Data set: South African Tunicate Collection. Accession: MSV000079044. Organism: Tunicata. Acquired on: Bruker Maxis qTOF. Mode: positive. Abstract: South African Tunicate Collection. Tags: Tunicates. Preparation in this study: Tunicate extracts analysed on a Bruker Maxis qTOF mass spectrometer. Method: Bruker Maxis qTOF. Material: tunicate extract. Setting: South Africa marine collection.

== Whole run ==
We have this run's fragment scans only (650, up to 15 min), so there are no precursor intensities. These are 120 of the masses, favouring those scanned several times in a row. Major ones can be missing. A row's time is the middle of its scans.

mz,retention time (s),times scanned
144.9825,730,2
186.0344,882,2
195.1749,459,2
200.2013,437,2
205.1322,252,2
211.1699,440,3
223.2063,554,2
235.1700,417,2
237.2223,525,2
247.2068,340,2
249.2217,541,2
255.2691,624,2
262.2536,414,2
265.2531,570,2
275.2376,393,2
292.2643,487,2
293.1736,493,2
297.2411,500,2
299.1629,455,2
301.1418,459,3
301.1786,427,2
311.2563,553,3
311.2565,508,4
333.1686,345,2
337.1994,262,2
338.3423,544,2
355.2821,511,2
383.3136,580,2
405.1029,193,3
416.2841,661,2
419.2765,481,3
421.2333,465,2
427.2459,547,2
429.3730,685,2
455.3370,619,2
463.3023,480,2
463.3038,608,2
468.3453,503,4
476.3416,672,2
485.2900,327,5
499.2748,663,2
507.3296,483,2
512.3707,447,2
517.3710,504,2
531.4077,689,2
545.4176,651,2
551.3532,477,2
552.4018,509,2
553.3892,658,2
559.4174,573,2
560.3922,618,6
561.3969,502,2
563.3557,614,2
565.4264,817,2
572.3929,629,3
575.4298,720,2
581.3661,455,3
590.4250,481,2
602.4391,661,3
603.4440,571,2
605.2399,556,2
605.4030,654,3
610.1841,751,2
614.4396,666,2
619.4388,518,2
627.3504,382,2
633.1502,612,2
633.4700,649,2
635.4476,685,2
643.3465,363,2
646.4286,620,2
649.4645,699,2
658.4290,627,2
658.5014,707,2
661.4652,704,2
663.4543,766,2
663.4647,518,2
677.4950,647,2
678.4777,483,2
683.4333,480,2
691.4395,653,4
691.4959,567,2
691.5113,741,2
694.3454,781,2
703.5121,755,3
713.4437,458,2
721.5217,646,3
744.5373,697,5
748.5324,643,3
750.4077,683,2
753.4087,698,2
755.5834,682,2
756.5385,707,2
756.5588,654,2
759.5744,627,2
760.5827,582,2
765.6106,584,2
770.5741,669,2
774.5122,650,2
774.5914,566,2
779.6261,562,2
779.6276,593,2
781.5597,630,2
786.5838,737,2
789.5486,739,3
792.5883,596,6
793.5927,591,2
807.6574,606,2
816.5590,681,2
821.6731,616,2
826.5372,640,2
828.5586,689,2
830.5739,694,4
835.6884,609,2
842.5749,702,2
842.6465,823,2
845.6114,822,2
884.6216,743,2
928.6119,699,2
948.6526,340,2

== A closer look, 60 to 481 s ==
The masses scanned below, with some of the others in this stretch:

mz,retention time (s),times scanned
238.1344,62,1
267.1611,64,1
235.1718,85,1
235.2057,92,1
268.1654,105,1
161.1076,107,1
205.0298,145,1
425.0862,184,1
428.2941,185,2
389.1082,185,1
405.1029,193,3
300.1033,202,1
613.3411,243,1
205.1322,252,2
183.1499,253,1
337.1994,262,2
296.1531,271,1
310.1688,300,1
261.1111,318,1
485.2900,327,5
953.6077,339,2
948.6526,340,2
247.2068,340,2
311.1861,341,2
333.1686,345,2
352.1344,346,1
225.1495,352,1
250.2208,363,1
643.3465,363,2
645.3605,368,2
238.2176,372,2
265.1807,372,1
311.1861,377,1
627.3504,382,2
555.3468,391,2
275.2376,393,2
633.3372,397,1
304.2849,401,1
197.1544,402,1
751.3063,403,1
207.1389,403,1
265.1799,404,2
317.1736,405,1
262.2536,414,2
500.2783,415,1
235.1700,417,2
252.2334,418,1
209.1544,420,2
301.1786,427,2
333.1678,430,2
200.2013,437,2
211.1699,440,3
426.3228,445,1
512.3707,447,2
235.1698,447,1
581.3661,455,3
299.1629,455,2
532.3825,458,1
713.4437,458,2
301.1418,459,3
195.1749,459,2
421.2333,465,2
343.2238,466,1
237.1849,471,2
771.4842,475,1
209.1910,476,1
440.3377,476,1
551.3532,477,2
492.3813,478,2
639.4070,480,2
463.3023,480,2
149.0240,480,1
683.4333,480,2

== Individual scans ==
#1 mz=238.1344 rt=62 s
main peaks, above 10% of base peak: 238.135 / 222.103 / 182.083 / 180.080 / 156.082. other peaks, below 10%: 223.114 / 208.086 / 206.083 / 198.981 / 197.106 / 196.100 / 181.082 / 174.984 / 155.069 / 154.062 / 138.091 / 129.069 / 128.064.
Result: Tentative composition C15H16N3+. Confidence 0.84.
Peaks: 129.069: C10H9+ | 156.082: C11H10N+ (C4H6N2 lost) | 180.080: C13H10N+ (C2H6N2 lost) | 208.086: C13H10N3+ (C2H6 lost) | 222.103: C14H12N3+ (CH4 lost) | 238.135: precursor

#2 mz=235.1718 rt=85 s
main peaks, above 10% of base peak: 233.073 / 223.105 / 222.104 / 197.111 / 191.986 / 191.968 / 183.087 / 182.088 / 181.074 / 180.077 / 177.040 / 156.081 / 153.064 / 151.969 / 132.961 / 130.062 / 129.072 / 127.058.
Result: Formula: undetermined. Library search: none.

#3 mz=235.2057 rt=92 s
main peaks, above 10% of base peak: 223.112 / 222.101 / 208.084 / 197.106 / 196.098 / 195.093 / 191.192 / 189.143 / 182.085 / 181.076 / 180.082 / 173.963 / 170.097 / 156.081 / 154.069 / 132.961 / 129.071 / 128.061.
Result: Formula: undetermined. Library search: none.

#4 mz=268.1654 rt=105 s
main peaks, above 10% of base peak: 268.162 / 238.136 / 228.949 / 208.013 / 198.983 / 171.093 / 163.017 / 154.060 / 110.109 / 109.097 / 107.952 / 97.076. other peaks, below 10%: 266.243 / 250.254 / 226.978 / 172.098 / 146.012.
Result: Small ions: 97.076 C5H9N2+. Ranked ion formulas (unconfirmed): C13H22N3O3+ 0.13. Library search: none.

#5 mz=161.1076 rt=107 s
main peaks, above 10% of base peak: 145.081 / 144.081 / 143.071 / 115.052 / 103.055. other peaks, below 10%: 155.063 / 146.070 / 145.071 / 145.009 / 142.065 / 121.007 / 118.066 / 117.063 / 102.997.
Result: C10H13N2+; most likely C10H12N2 as [M+H]+. No structure assigned. Confidence 0.96.
Peaks: 103.055: C8H7+ (C2H6N2 lost) | 118.066: C8H8N+ (C2H5N lost) | 144.081: C10H10N+ (NH3 lost)
Chance of each structure for C10H12N2 [M+H]+: Tryptamine, NCCc1c[nH]c2ccccc12, p=0.40 | not listed, p=0.60

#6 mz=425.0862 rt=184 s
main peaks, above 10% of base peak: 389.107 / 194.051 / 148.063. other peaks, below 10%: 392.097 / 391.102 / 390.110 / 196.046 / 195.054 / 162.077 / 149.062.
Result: Ranked ion formulas (unconfirmed): C11H23N4NaO8PS+ 0.09. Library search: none.

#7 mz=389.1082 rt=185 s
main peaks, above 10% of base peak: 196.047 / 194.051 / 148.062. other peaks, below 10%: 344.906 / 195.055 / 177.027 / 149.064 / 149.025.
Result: [M+H]+ of C14H16N10S2; best candidate, uncertain: c1nc(NCCSSCCNc2ncnc3nc[nH]c23)c2[nH]cnc2n1. Confidence 0.52.
Peaks: 148.062: C6H6N5+ | 194.051: C7H8N5S+

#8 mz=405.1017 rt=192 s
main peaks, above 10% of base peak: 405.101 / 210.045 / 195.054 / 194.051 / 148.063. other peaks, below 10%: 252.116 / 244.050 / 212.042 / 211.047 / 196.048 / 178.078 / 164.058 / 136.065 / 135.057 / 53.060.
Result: C14H17N10OS2+; most likely C14H16N10OS2 as [M+H]+. No structure assigned. Confidence 0.97.
Peaks: 135.057: C7H7N2O+ | 148.063: C6H6N5+ | 194.051: C7H8N5S+ | 210.045: C7H8N5OS+ | 405.101: precursor
Chance of each structure for C14H16N10OS2 [M+H]+: O=c1[nH]c2ncnc(NCCSSCCNc3ncnc4nc[nH]c34)c2[nH]1, p=0.19 | c1nc(NCCSOSCCNc2ncnc3nc[nH]c23)c2[nH]cnc2n1 (in silico), p=0.05 | not listed, p=0.76

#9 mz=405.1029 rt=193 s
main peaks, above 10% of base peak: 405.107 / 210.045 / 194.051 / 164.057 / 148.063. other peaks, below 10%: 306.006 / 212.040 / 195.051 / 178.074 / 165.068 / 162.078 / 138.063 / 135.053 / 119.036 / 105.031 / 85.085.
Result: C14H17N10OS2+; most likely C14H16N10OS2 as [M+H]+. No structure assigned. Confidence 0.97.
Peaks: 119.036: C5H3N4+ | 178.074: C7H8N5O+ | 194.051: C7H8N5S+ | 210.045: C7H8N5OS+ | 405.107: precursor
Chance of each structure for C14H16N10OS2 [M+H]+: O=c1[nH]c2ncnc(NCCSSCCNc3ncnc4nc[nH]c34)c2[nH]1, p=0.19 | c1nc(NCCSOSCCNc2ncnc3nc[nH]c23)c2[nH]cnc2n1 (in silico), p=0.05 | not listed, p=0.76

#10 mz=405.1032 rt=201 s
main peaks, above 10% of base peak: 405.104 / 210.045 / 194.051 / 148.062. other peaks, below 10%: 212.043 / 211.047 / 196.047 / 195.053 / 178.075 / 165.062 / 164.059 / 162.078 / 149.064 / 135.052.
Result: C14H17N10OS2+; most likely C14H16N10OS2 as [M+H]+. No structure assigned. Confidence 0.98.
Peaks: 148.062: C6H6N5+ | 194.051: C7H8N5S+ | 210.045: C7H8N5OS+ | 405.104: precursor
Chance of each structure for C14H16N10OS2 [M+H]+: O=c1[nH]c2ncnc(NCCSSCCNc3ncnc4nc[nH]c34)c2[nH]1, p=0.19 | c1nc(NCCSOSCCNc2ncnc3nc[nH]c23)c2[nH]cnc2n1 (in silico), p=0.05 | not listed, p=0.76

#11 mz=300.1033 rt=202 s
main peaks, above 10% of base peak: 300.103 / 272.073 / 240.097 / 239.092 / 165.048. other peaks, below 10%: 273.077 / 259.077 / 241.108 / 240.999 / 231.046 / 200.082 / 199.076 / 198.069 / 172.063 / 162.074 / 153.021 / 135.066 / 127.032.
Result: Tentative composition C13H14N7S+. Confidence 0.59.
Peaks: 127.032: C5H7N2S+ | 135.066: C6H7N4+ | 165.048: C8H9N2S+ | 172.063: C8H6N5+ | 231.046: C9H7N6S+ (C4H7N lost) | 259.077: C11H11N6S+ (C2H3N lost) | 272.073: C11H10N7S+ (C2H4 lost) | 300.103: precursor
Chance of each structure for C13H13N7S [M+H]+: Cn1cncc1C1=CN(c2ncnc3nc[nH]c23)CCS1, p=0.20 | Cn1cc(C2=CN(c3ncnc4nc[nH]c34)CCS2)cn1, p=0.13 | Cn1nccc1C1=CN(c2ncnc3nc[nH]c23)CCS1, p=0.06 | not listed, p=0.61

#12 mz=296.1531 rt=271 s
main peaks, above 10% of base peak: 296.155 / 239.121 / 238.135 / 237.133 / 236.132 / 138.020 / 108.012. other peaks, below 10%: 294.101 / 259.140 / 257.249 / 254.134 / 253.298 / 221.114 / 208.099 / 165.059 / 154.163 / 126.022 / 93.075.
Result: Precursor loses C2H4O2 to 236.132. Ranked ion formulas (unconfirmed): C12H26NO5S+ 0.08. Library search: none.

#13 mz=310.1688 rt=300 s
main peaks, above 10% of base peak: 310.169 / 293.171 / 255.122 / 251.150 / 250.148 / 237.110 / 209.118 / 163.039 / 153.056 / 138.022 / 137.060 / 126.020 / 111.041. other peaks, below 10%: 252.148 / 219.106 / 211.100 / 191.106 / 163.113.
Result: Precursor loses C2H4O2 to 250.148. Small ions: 163.113 C11H15O+. Ranked ion formulas (unconfirmed): C13H28NO5S+ 0.09. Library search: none.

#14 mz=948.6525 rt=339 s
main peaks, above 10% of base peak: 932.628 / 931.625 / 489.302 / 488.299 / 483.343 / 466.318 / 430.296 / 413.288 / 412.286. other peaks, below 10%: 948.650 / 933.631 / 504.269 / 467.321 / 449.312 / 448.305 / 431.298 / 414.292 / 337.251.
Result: Likely glycocholic acid, CC(CCC(=O)NCC(=O)O)C1CCC2C3C(O)CC4CC(O)CCC4(C)C3CC(O)C12C or a close isomer (C26H43NO6, [2M+NH4]+). Another ion of the same compound would help confirm this. Confidence 0.84.
Peaks: 412.286: C26H38NO3+ | 430.296: C26H40NO4+ | 449.312: C23H45O8+ | 466.318: C26H44NO6+ | 483.343: C26H47N2O6+ | 931.625: C52H87N2O12+ (NH3 lost) | 932.628: C51H86N3O12+ (CH4 lost) | 948.650: precursor

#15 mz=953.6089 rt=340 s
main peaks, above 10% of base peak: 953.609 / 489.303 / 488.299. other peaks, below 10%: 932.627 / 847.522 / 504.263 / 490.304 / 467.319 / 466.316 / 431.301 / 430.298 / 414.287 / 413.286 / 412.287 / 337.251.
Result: Elutes with scan 14, and together they fit one molecule, C26H43NO6, as [2M+NH4]+ there and [2M+Na]+ here. That would make the ion C52H86N2NaO12+.
Peaks: 412.287: C26H38NO3+ | 953.609: precursor

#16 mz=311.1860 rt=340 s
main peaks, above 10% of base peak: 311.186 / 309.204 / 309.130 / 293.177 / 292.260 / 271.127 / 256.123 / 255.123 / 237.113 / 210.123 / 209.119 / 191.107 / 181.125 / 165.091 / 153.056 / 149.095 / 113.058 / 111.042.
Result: Tentative composition C17H27O5+. Confidence 0.68.
Peaks: 149.095: C10H13O+ | 153.056: C8H9O3+ | 165.091: C10H13O2+ | 191.107: C12H15O2+ | 209.119: C12H17O3+ | 237.113: C13H17O4+ (C4H10O lost) | 255.123: C13H19O5+ (C4H8 lost) | 293.177: C17H25O4+ (H2O lost) | 311.186: precursor

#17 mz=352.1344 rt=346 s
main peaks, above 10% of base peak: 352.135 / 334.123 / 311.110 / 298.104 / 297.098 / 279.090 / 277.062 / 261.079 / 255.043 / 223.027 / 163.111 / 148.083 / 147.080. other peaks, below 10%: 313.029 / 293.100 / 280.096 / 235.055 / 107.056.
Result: Precursor loses 3 H2O to 298.104. Ranked ion formulas (unconfirmed): C21H19FNO3+ 0.30; C18H20F2NO4+ 0.23. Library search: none.

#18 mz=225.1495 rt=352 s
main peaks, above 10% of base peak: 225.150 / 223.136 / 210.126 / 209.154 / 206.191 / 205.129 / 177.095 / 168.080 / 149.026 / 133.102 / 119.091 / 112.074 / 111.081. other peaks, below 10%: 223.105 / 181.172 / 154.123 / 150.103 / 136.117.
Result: Tentative composition C13H21O3+.

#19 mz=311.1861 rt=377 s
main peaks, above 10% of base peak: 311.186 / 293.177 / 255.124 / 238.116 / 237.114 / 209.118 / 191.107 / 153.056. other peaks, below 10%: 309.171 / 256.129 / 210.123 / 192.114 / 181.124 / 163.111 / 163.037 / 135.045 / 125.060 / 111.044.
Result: Tentative composition C17H27O5+. Confidence 0.83.
Peaks: 111.044: C6H7O2+ | 125.060: C7H9O2+ | 135.045: C8H7O2+ | 153.056: C8H9O3+ | 163.111: C11H15O+ | 181.124: C11H17O2+ | 191.107: C12H15O2+ | 209.118: C12H17O3+ | 237.114: C13H17O4+ (C4H10O lost) | 255.124: C13H19O5+ (C4H8 lost) | 293.177: C17H25O4+ (H2O lost) | 311.186: precursor

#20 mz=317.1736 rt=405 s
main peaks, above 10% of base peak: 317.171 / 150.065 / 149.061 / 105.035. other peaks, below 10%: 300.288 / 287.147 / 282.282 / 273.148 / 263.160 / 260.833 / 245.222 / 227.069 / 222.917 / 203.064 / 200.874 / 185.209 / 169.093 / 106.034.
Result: Tentative composition C17H26NaO4+. Another ion of the same compound would help confirm this. Confidence 0.69.
Peaks: 149.061: C9H9O2+ | 317.171: precursor

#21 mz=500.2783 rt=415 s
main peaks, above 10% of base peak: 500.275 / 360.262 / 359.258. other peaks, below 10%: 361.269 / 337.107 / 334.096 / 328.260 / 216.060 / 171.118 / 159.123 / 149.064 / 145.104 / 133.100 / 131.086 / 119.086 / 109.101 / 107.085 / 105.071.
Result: Level 3: LPE 20:5 | C25H42NO7P | [M+H]+.
Peaks: 105.071: C8H9+ | 107.085: C8H11+ | 131.086: C10H11+ | 359.258: C23H35O3+ | 500.275: precursor

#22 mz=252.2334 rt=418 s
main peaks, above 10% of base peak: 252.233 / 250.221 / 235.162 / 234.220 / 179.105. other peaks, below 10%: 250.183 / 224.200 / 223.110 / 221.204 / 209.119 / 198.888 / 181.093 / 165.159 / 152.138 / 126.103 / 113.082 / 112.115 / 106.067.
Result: Formula: undetermined. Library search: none.

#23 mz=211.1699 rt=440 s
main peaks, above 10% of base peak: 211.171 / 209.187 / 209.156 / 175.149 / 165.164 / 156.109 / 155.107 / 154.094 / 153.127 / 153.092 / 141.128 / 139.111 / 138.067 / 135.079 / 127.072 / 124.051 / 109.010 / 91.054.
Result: Composition C13H23O2+; not identified further. Confidence 0.97.
Peaks: 91.054: C7H7+ | 139.111: C9H15O+ (C4H8O lost) | 141.128: C9H17O+ (C4H6O lost) | 153.092: C9H13O2+ (C4H10 lost) | 153.127: C10H17O+ (C3H6O lost) | 155.107: C9H15O2+ (C4H8 lost) | 165.164: C12H21+ (CH2O2 lost) | 175.149: C13H19+ (2 H2O lost) | 211.171: precursor
Chance of each structure for C13H22O2 [M+H]+: Citral propylene glycol acetal, CC(C)=CCCC(C)=CC1OCC(C)O1, p=0.07 | not listed, p=0.93

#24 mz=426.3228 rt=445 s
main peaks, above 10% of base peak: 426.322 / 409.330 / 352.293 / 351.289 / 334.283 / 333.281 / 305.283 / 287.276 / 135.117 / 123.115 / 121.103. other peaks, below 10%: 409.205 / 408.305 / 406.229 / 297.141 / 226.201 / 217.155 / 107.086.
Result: Small ions: 135.117 C10H15+, 121.103 C9H13+, 107.086 C8H11+. Formula: undetermined. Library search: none.

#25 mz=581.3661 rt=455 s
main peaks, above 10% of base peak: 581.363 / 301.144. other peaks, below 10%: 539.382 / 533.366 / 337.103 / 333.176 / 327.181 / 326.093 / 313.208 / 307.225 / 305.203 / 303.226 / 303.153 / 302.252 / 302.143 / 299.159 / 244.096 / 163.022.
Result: Tentative composition C30H54NaO9+. Another ion of the same compound would help confirm this.

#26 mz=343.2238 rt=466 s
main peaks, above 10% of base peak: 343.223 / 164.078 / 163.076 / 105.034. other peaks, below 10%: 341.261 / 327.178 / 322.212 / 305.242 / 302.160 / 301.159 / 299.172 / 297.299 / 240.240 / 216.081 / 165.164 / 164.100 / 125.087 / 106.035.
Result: Small ions: 165.164 C12H21+. Ranked ion formulas (unconfirmed): C17H31N2O5+ 0.23. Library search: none.

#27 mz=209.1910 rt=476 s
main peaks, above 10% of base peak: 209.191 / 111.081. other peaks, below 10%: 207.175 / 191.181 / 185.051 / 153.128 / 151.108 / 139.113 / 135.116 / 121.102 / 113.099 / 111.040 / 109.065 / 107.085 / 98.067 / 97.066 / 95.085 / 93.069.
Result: Composition C14H25O+; not identified further. Confidence 0.96.
Peaks: 93.069: C7H9+ | 95.085: C7H11+ | 97.066: C6H9O+ | 107.085: C8H11+ | 109.065: C7H9O+ | 111.081: C7H11O+ (C7H14 lost) | 121.102: C9H13+ (C5H12O lost) | 135.116: C10H15+ (C4H10O lost) | 139.113: C9H15O+ (C5H10 lost) | 153.128: C10H17O+ (C4H8 lost) | 191.181: C14H23+ (H2O lost) | 209.191: precursor

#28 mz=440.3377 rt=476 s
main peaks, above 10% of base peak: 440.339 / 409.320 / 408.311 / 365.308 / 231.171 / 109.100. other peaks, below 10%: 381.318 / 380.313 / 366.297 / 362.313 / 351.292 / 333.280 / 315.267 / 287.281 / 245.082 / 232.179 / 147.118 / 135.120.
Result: Precursor loses CH4O to 408.311, C2H5NO2 to 365.308. Small ions: 147.118 C11H15+. Formula: undetermined. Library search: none.

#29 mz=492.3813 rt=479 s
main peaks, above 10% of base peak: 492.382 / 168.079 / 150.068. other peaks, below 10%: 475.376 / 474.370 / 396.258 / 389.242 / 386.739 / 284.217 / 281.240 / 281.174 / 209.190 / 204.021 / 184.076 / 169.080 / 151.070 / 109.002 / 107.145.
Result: Composition C26H55NO5P+; not identified further. Confidence 0.99.
Peaks: 168.079: C5H15NO3P+ | 209.190: C14H25O+ | 474.370: C26H53NO4P+ (H2O lost) | 492.382: precursor

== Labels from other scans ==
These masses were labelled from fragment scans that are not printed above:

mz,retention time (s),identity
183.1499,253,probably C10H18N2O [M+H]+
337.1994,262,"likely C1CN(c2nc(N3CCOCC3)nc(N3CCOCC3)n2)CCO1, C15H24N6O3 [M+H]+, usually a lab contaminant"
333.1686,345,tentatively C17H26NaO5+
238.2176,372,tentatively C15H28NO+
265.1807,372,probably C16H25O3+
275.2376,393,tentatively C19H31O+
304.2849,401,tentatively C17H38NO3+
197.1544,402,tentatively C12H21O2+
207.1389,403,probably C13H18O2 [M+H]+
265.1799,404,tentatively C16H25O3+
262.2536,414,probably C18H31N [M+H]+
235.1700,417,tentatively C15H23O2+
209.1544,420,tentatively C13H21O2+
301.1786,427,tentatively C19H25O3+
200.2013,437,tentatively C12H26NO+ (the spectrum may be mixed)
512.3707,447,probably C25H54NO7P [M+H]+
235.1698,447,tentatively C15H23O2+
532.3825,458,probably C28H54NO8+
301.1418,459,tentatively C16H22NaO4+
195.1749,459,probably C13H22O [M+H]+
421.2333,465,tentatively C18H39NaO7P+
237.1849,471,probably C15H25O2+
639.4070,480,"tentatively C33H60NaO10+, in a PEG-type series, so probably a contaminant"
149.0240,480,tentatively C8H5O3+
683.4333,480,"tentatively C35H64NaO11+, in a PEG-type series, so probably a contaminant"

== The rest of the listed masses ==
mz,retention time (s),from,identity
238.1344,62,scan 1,tentatively C15H16N3+
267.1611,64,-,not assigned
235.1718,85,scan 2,not assigned
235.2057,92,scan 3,not assigned
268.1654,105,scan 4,not assigned
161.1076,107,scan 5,probably C10H12N2 [M+H]+
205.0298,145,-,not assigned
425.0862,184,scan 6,not assigned
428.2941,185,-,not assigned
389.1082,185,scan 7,"tentatively c1nc(NCCSSCCNc2ncnc3nc[nH]c23)c2[nH]cnc2n1, C14H16N10S2 [M+H]+"
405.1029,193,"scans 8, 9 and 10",probably C14H16N10OS2 [M+H]+
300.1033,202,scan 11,tentatively C13H14N7S+
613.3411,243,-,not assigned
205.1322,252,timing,probably [M+Na]+ of the molecule that gives 183.1499 (C10H18N2O)
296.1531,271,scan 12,not assigned
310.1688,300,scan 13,not assigned
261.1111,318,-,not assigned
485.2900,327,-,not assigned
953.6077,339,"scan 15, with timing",probably [2M+Na]+ of the molecule that gives 948.6526 (likely glycocholic acid or an isomer)
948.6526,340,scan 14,"likely glycocholic acid or an isomer, C26H43NO6 [2M+NH4]+"
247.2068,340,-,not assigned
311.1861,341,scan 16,tentatively C17H27O5+
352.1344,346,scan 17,not assigned
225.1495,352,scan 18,tentatively C13H21O3+
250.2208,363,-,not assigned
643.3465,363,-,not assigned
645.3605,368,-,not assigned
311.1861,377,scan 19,tentatively C17H27O5+
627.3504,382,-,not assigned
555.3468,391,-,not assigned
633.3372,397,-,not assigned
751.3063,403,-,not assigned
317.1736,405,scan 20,tentatively C17H26NaO4+
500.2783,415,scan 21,"LPE 20:5, C25H42NO7P [M+H]+"
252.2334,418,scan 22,not assigned
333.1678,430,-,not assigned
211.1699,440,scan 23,C13H23O2+
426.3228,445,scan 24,not assigned
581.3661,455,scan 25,"tentatively C30H54NaO9+, in a PEG-type series, so probably a contaminant"
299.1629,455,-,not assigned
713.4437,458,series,"probably an ethoxylated polymer, one of a series with steps of C2H4O"
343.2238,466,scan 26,not assigned
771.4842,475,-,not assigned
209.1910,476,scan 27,C14H25O+
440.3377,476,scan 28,not assigned
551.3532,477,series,"probably an ethoxylated polymer, one of a series with steps of C2H4O"
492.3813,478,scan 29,C26H55NO5P+
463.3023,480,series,"probably an ethoxylated polymer, one of a series with steps of C2H4O"

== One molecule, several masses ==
- At 253 s, 2 masses probably come from one molecule, C10H18N2O: 183.1499 [M+H]+ and 205.1322 [M+Na]+.
- At 340 s, 2 masses probably come from one molecule, likely glycocholic acid or an isomer (C26H43NO6): 948.6526 [2M+NH4]+ and 953.6077 [2M+Na]+.